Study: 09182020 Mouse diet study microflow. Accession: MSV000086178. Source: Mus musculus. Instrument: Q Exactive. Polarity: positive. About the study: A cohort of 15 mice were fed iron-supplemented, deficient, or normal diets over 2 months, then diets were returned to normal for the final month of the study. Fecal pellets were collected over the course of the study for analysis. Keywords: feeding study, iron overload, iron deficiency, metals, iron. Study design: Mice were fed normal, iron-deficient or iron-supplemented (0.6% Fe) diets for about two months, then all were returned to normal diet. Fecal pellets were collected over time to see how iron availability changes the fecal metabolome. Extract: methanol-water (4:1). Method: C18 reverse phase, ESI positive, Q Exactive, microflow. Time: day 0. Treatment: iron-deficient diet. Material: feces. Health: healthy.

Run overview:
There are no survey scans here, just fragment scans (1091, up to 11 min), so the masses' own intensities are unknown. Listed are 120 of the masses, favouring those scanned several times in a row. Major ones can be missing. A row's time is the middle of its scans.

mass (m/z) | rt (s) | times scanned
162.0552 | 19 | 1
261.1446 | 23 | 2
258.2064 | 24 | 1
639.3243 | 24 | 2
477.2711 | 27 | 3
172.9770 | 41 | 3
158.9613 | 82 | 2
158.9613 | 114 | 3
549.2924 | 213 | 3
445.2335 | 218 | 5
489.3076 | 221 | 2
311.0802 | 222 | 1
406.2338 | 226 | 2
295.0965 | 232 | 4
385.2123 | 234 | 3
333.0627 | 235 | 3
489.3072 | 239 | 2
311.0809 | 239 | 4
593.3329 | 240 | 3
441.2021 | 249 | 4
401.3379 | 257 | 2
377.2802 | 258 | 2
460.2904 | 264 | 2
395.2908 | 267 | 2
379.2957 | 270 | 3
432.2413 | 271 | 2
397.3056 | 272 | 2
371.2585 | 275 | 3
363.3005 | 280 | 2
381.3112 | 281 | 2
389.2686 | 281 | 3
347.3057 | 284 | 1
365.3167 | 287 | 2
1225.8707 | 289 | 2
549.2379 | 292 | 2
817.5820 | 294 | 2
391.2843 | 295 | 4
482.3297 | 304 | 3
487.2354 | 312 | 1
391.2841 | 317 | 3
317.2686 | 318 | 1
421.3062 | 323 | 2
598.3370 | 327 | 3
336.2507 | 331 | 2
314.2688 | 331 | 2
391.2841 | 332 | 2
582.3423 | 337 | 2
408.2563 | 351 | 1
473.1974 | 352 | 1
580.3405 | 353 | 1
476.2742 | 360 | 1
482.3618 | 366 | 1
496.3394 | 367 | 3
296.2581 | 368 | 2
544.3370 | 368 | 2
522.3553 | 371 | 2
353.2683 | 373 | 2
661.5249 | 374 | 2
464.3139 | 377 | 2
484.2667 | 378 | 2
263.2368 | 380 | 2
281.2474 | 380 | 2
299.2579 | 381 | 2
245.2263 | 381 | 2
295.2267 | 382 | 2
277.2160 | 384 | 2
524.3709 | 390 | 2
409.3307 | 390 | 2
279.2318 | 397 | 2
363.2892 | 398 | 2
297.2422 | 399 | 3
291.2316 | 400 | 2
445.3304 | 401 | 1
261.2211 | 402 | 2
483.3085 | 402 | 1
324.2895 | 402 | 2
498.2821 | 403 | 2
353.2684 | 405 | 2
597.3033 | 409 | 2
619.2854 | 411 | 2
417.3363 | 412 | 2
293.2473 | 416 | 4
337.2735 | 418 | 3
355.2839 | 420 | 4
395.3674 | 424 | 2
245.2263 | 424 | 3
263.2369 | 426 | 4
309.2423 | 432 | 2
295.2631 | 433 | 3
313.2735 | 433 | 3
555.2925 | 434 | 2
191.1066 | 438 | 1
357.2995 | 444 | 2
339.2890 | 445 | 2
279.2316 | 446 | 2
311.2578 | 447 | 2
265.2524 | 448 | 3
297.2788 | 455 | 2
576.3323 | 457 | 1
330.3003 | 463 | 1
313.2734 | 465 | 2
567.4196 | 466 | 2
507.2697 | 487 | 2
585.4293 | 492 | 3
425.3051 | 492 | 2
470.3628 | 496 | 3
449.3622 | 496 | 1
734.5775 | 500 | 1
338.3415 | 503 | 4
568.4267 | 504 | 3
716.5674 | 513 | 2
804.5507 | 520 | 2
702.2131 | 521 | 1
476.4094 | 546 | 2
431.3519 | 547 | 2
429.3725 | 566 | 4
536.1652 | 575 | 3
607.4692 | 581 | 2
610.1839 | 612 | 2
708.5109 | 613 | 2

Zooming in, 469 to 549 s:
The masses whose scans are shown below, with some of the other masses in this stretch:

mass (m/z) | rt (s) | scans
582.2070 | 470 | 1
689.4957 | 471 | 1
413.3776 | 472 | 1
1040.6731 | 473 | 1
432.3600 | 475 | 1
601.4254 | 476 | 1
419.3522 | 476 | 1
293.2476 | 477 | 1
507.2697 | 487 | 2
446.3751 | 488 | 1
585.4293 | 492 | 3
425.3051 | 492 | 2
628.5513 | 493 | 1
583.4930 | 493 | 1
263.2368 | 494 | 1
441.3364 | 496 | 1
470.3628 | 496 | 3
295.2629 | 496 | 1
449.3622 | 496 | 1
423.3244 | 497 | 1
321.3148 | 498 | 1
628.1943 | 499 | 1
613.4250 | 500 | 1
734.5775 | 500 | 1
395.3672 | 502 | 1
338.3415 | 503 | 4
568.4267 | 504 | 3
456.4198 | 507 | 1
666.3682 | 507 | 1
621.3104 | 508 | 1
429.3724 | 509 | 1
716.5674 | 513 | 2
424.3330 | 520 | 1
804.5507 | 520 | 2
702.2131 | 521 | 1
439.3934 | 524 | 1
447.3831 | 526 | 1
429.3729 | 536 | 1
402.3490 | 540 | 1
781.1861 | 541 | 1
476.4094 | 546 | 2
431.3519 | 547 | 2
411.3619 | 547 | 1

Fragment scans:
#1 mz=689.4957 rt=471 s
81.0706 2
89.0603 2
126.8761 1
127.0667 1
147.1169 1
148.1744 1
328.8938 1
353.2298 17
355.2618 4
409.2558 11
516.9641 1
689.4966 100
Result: Likely formula C39H70O8 ([M+Na]+, ion C39H70NaO8+). Confidence 0.92.
Peaks:
  689.4966 C39H70NaO8+ (precursor)
  409.2558 C21H38NaO6+
  355.2618 C22H36NaO2+
  353.2298 C18H34NaO5+
  147.1169 C11H15+
  81.0706 C6H9+

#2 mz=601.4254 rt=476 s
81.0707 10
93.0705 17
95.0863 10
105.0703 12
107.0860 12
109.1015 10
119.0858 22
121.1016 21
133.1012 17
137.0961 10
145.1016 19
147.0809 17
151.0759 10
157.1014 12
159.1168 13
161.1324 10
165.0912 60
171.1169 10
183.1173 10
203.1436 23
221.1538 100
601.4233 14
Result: Ion formula C40H57O4+; adduct and structure open. Confidence 1.00. Class: Prenol lipids.
Peaks:
  601.4233 C40H57O4+ (precursor)
  221.1538 C14H21O2+
  203.1436 C14H19O+
  183.1173 C14H15+
  171.1169 C13H15+
  165.0912 C10H13O2+
  161.1324 C12H17+
  159.1168 C12H15+
  157.1014 C12H13+
  151.0759 C9H11O2+
  147.0809 C10H11O+
  145.1016 C11H13+
  137.0961 C9H13O+
  133.1012 C10H13+
  119.0858 C9H11+
  109.1015 C8H13+
  107.0860 C8H11+
  105.0703 C8H9+
  95.0863 C7H11+
  93.0705 C7H9+
  81.0707 C6H9+

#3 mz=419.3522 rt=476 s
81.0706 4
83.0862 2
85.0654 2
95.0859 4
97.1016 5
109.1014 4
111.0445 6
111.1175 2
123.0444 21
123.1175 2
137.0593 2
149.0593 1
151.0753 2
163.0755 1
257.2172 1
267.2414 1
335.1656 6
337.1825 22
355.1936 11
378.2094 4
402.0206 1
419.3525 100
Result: Likely formula C27H46O3 ([M+H]+, ion C27H47O3+). Confidence 0.77.
Peaks:
  419.3525 C27H47O3+ (precursor)
  163.0755 C10H11O2+
  151.0753 C9H11O2+
  149.0593 C9H9O2+
  137.0593 C8H9O2+
  123.1175 C9H15+
  123.0444 C7H7O2+
  111.1175 C8H15+
  111.0445 C6H7O2+
  109.1014 C8H13+
  97.1016 C7H13+
  95.0859 C7H11+
  85.0654 C5H9O+
  83.0862 C6H11+
  81.0706 C6H9+
Structure candidates for C27H46O3 [M+H]+, most likely first:
  0.14 1-(3,5-dihydroxyphenyl)henicosan-2-one, CCCCCCCCCCCCCCCCCCCC(=O)Cc1cc(O)cc(O)c1
  0.86 other

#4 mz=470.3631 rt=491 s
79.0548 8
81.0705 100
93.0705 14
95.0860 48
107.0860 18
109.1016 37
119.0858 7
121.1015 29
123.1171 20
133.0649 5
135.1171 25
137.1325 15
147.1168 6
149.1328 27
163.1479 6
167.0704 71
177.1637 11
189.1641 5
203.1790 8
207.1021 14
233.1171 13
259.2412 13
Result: Ion formula C30H48NO3+; adduct and structure open. Confidence 1.00. Class: Prenol lipids.
Peaks:
  233.1171 C14H17O3+
  207.1021 C12H15O3+
  203.1790 C15H23+
  189.1641 C14H21+
  177.1637 C13H21+
  167.0704 C9H11O3+
  163.1479 C12H19+
  149.1328 C11H17+
  147.1168 C11H15+
  137.1325 C10H17+
  133.0649 C9H9O+
  123.1171 C9H15+
  119.0858 C9H11+
  109.1016 C8H13+
  107.0860 C8H11+
  95.0860 C7H11+
  93.0705 C7H9+
  81.0705 C6H9+
  79.0548 C6H7+

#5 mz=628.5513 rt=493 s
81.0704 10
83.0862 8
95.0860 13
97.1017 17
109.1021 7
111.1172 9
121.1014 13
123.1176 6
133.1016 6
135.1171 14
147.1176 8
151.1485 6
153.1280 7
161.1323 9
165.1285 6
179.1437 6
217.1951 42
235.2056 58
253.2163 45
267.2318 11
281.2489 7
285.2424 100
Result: Best ion formula, uncertain: C37H74NO6+. Confidence 0.69.
Peaks:
  285.2424 C17H33O3+
  281.2489 C18H33O2+
  267.2318 C17H31O2+
  253.2163 C16H29O2+
  235.2056 C16H27O+
  217.1951 C16H25+
  179.1437 C12H19O+
  165.1285 C11H17O+
  161.1323 C12H17+
  153.1280 C10H17O+
  151.1485 C11H19+
  147.1176 C11H15+
  133.1016 C10H13+
  123.1176 C9H15+
  111.1172 C8H15+
  109.1021 C8H13+
  97.1017 C7H13+
  95.0860 C7H11+
  83.0862 C6H11+
  81.0704 C6H9+

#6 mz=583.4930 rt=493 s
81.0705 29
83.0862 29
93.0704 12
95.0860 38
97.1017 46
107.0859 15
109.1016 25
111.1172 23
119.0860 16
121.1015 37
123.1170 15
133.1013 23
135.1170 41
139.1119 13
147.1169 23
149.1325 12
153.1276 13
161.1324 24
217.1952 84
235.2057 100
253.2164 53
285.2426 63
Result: Best formula C35H66O6 as [M+H]+; not identified further.
Peaks:
  285.2426 C17H33O3+
  253.2164 C16H29O2+
  235.2057 C16H27O+
  217.1952 C16H25+
  161.1324 C12H17+
  153.1276 C10H17O+
  149.1325 C11H17+
  147.1169 C11H15+
  139.1119 C9H15O+
  133.1013 C10H13+
  123.1170 C9H15+
  119.0860 C9H11+
  111.1172 C8H15+
  109.1016 C8H13+
  107.0859 C8H11+
  97.1017 C7H13+
  95.0860 C7H11+
  93.0704 C7H9+
  83.0862 C6H11+
  81.0705 C6H9+

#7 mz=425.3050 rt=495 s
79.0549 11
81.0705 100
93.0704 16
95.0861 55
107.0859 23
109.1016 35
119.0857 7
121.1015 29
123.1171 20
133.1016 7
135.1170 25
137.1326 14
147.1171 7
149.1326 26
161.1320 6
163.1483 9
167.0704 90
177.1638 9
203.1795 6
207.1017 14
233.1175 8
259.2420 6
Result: Ion formula C28H41O3+; adduct and structure open. Confidence 1.00. Class: Prenol lipids.
Peaks:
  259.2420 C19H31+
  233.1175 C14H17O3+
  207.1017 C12H15O3+
  203.1795 C15H23+
  177.1638 C13H21+
  167.0704 C9H11O3+
  163.1483 C12H19+
  161.1320 C12H17+
  149.1326 C11H17+
  147.1171 C11H15+
  137.1326 C10H17+
  133.1016 C10H13+
  123.1171 C9H15+
  119.0857 C9H11+
  109.1016 C8H13+
  107.0859 C8H11+
  95.0861 C7H11+
  93.0704 C7H9+
  81.0705 C6H9+
  79.0549 C6H7+

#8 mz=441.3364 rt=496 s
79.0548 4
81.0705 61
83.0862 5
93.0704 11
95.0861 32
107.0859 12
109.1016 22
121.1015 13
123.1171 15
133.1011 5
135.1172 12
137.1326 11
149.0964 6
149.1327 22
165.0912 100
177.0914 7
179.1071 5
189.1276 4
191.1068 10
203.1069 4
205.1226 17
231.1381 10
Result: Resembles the [M+H]+ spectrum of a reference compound (CC(C)=CCCC(C)=CCCC(C)=CCC=C(C)CCc1cc(O)cc(O)c1O, m/z 399.2894); the precursor differs by +C3H6. That gives C29H44O3 ([M+H]+). The formula is firmer than the structure.
Peaks:
  231.1381 C15H19O2+
  205.1226 C13H17O2+
  203.1069 C13H15O2+
  191.1068 C12H15O2+
  179.1071 C11H15O2+
  177.0914 C11H13O2+
  165.0912 C10H13O2+
  149.1327 C11H17+
  149.0964 C10H13O+
  137.1326 C10H17+
  133.1011 C10H13+
  123.1171 C9H15+
  109.1016 C8H13+
  107.0859 C8H11+
  95.0861 C7H11+
  93.0704 C7H9+
  81.0705 C6H9+

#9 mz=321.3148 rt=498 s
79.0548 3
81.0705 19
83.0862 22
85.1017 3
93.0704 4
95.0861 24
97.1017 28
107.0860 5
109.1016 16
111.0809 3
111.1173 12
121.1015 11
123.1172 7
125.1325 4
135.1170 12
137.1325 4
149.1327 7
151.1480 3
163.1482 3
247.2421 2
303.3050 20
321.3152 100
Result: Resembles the [M+H-H2O]+ spectrum of FA 18:1 (m/z 265.2526); the precursor differs by +C4H8. Ion formula C22H41O+. Likely change: C4H8 more (longer chain).
Peaks:
  321.3152 C22H41O+ (precursor)
  303.3050 C22H39+ (loss of H2O)
  247.2421 C18H31+ (loss of C4H10O)
  163.1482 C12H19+
  151.1480 C11H19+
  149.1327 C11H17+
  137.1325 C10H17+
  125.1325 C9H17+
  123.1172 C9H15+
  111.1173 C8H15+
  111.0809 C7H11O+
  109.1016 C8H13+
  107.0860 C8H11+
  97.1017 C7H13+
  95.0861 C7H11+
  93.0704 C7H9+
  85.1017 C6H13+
  83.0862 C6H11+
  81.0705 C6H9+
  79.0548 C6H7+

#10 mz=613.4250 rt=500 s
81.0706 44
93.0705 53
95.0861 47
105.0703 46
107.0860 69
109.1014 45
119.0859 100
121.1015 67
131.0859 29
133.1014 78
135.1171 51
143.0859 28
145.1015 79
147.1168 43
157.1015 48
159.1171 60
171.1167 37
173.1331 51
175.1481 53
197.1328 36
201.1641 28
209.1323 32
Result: Best ion formula, uncertain: C41H57O4+. Confidence 0.72.
Peaks:
  209.1323 C16H17+
  201.1641 C15H21+
  197.1328 C15H17+
  175.1481 C13H19+
  173.1331 C13H17+
  171.1167 C13H15+
  159.1171 C12H15+
  157.1015 C12H13+
  147.1168 C11H15+
  145.1015 C11H13+
  143.0859 C11H11+
  133.1014 C10H13+
  131.0859 C10H11+
  119.0859 C9H11+
  109.1014 C8H13+
  107.0860 C8H11+
  105.0703 C8H9+
  95.0861 C7H11+
  93.0705 C7H9+
  81.0706 C6H9+

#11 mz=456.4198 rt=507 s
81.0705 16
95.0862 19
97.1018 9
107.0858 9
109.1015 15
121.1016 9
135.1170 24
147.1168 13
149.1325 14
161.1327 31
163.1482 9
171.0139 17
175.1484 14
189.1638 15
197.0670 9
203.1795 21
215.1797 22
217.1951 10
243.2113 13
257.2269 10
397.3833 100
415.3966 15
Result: Level 4: C29H50O | [M+CH3CN+H]+.
Peaks:
  397.3833 C29H49+ (loss of C2H5NO)
  257.2269 C19H29+
  243.2113 C18H27+
  217.1951 C16H25+
  215.1797 C16H23+
  203.1795 C15H23+
  189.1638 C14H21+
  175.1484 C13H19+
  163.1482 C12H19+
  161.1327 C12H17+
  149.1325 C11H17+
  147.1168 C11H15+
  109.1015 C8H13+
  107.0858 C8H11+
  97.1018 C7H13+
  95.0862 C7H11+
  81.0705 C6H9+

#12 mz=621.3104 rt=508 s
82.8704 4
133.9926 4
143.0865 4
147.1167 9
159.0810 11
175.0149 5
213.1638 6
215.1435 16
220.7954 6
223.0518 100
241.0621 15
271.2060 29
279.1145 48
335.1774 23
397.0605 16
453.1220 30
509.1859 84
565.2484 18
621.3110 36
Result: Likely formula C33H50O7P2 ([M+H]+, ion C33H51O7P2+). Confidence 0.93. Class: Benzene and substituted derivatives.
Peaks:
  621.3110 C33H51O7P2+ (precursor)
  565.2484 C29H43O7P2+ (loss of C4H8)
  509.1859 C25H35O7P2+
  397.0605 C17H19O7P2+
  335.1774 C19H28O3P+
  279.1145 C15H20O3P+
  271.2060 C19H27O+
  241.0621 C11H14O4P+
  223.0518 C11H12O3P+
  215.1435 C15H19O+
  213.1638 C16H21+
  175.0149 C6H8O4P+
  159.0810 C11H11O+
  147.1167 C11H15+
  143.0865 C11H11+

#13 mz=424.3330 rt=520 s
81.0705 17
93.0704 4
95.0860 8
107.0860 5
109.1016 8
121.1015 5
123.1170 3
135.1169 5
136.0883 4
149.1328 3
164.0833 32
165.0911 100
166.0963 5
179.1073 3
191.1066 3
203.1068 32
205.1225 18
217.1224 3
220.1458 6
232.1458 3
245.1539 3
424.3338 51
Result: Precursor ion composition C29H44O2+; no structure assigned.
Peaks:
  424.3338 C29H44O2+ (precursor)
  205.1225 C13H17O2+
  203.1068 C13H15O2+
  165.0911 C10H13O2+
  164.0833 C10H12O2+•
  109.1016 C8H13+
  107.0860 C8H11+
  95.0860 C7H11+
  93.0704 C7H9+
  81.0705 C6H9+

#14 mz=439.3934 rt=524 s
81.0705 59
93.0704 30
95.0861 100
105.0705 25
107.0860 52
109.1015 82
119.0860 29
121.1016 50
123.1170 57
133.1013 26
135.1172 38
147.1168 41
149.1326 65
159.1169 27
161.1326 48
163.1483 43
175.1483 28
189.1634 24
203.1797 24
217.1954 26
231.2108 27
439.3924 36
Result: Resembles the [M+H-2H2O]+ spectrum of Protopanaxadiol (CC(C)=CCCC(C)(O)C1CCC2(C)C1C(O)CC1C3(C)CCC(O)C(C)(C)C3CCC12C, m/z 425.3778); the precursor differs by +CH2. Ion formula C31H51O+. Probably one more CH2 (methylated form or homolog); the site is not known. The formula is firmer than the structure.
Peaks:
  439.3924 C31H51O+ (precursor)
  231.2108 C17H27+
  217.1954 C16H25+
  203.1797 C15H23+
  189.1634 C14H21+
  175.1483 C13H19+
  163.1483 C12H19+
  161.1326 C12H17+
  159.1169 C12H15+
  149.1326 C11H17+
  147.1168 C11H15+
  133.1013 C10H13+
  123.1170 C9H15+
  119.0860 C9H11+
  109.1015 C8H13+
  107.0860 C8H11+
  105.0705 C8H9+
  95.0861 C7H11+
  93.0704 C7H9+
  81.0705 C6H9+

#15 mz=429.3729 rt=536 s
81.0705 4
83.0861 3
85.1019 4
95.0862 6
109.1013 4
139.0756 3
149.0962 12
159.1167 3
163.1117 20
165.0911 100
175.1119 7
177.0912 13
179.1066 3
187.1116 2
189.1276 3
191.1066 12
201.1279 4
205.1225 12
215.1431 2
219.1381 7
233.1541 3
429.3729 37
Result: Ion formula C29H49O2+; adduct and structure open. Confidence 0.96. Class: Prenol lipids.
Peaks:
  429.3729 C29H49O2+ (precursor)
  219.1381 C14H19O2+
  205.1225 C13H17O2+
  191.1066 C12H15O2+
  177.0912 C11H13O2+
  175.1119 C12H15O+
  165.0911 C10H13O2+
  163.1117 C11H15O+
  149.0962 C10H13O+
  109.1013 C8H13+
  95.0862 C7H11+
  85.1019 C6H13+

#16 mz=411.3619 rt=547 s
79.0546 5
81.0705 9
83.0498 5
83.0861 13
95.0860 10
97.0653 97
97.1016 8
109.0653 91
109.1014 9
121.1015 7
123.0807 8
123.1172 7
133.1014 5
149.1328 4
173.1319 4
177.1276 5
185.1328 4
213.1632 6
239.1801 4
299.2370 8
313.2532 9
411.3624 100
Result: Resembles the [M+H]+ spectrum of Brassicasterol (CC(C)C(C)C=CC(C)C1CCC2C3CC=C4CC(O)CCC4(C)C3CCC12C, m/z 399.3621); the precursor differs by +C. That gives C29H46O ([M+H]+). Treat the relationship as a lead only.
Peaks:
  411.3624 C29H47O+ (precursor)
  239.1801 C18H23+
  185.1328 C14H17+
  177.1276 C12H17O+
  149.1328 C11H17+
  133.1014 C10H13+
  123.1172 C9H15+
  123.0807 C8H11O+
  109.1014 C8H13+
  109.0653 C7H9O+
  97.1016 C7H13+
  97.0653 C6H9O+
  95.0860 C7H11+
  83.0861 C6H11+
  83.0498 C5H7O+
  81.0705 C6H9+
  79.0546 C6H7+

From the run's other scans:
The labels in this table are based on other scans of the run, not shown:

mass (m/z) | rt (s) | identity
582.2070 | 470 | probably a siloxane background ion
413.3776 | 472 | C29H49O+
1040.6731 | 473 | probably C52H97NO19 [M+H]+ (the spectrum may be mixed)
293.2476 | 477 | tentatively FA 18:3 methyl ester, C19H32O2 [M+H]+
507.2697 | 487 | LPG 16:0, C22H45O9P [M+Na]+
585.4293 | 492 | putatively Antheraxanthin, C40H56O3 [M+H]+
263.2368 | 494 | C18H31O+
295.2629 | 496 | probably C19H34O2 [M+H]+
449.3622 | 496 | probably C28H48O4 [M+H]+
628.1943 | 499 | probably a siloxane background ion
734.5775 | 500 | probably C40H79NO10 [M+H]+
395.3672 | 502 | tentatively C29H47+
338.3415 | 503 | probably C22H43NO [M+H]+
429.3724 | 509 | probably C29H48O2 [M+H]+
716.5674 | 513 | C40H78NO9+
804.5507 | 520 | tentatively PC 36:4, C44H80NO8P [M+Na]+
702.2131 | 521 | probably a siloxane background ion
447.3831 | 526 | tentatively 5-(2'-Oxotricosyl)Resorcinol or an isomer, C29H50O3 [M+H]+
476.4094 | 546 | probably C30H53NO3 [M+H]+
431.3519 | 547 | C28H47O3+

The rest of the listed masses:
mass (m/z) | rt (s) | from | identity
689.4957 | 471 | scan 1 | probably C39H70O8 [M+Na]+
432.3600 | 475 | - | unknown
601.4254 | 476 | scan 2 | C40H57O4+
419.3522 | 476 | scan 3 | probably C27H46O3 [M+H]+
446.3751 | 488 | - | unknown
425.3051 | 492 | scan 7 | C28H41O3+
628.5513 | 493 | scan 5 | tentatively C37H74NO6+
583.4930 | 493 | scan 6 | probably C35H66O6 [M+H]+
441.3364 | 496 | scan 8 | probably C29H44O3 [M+H]+
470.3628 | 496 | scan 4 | C30H48NO3+
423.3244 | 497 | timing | probably [M+H-H2O]+ of the molecule that gives 441.3364 (C29H44O3)
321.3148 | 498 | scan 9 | C22H41O+
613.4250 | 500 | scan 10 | tentatively C41H57O4+
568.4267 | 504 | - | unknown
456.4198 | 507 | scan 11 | probably C29H50O [M+CH3CN+H]+
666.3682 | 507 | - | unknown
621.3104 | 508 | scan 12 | probably C33H50O7P2 [M+H]+
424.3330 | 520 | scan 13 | C29H44O2+
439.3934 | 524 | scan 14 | C31H51O+
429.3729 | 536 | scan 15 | C29H49O2+
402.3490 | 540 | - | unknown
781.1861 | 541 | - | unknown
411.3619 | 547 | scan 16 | probably C29H46O [M+H]+

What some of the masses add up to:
- At 496 s, 2 masses probably come from one molecule, C29H44O3: 441.3364 [M+H]+ and 423.3244 [M+H-H2O]+.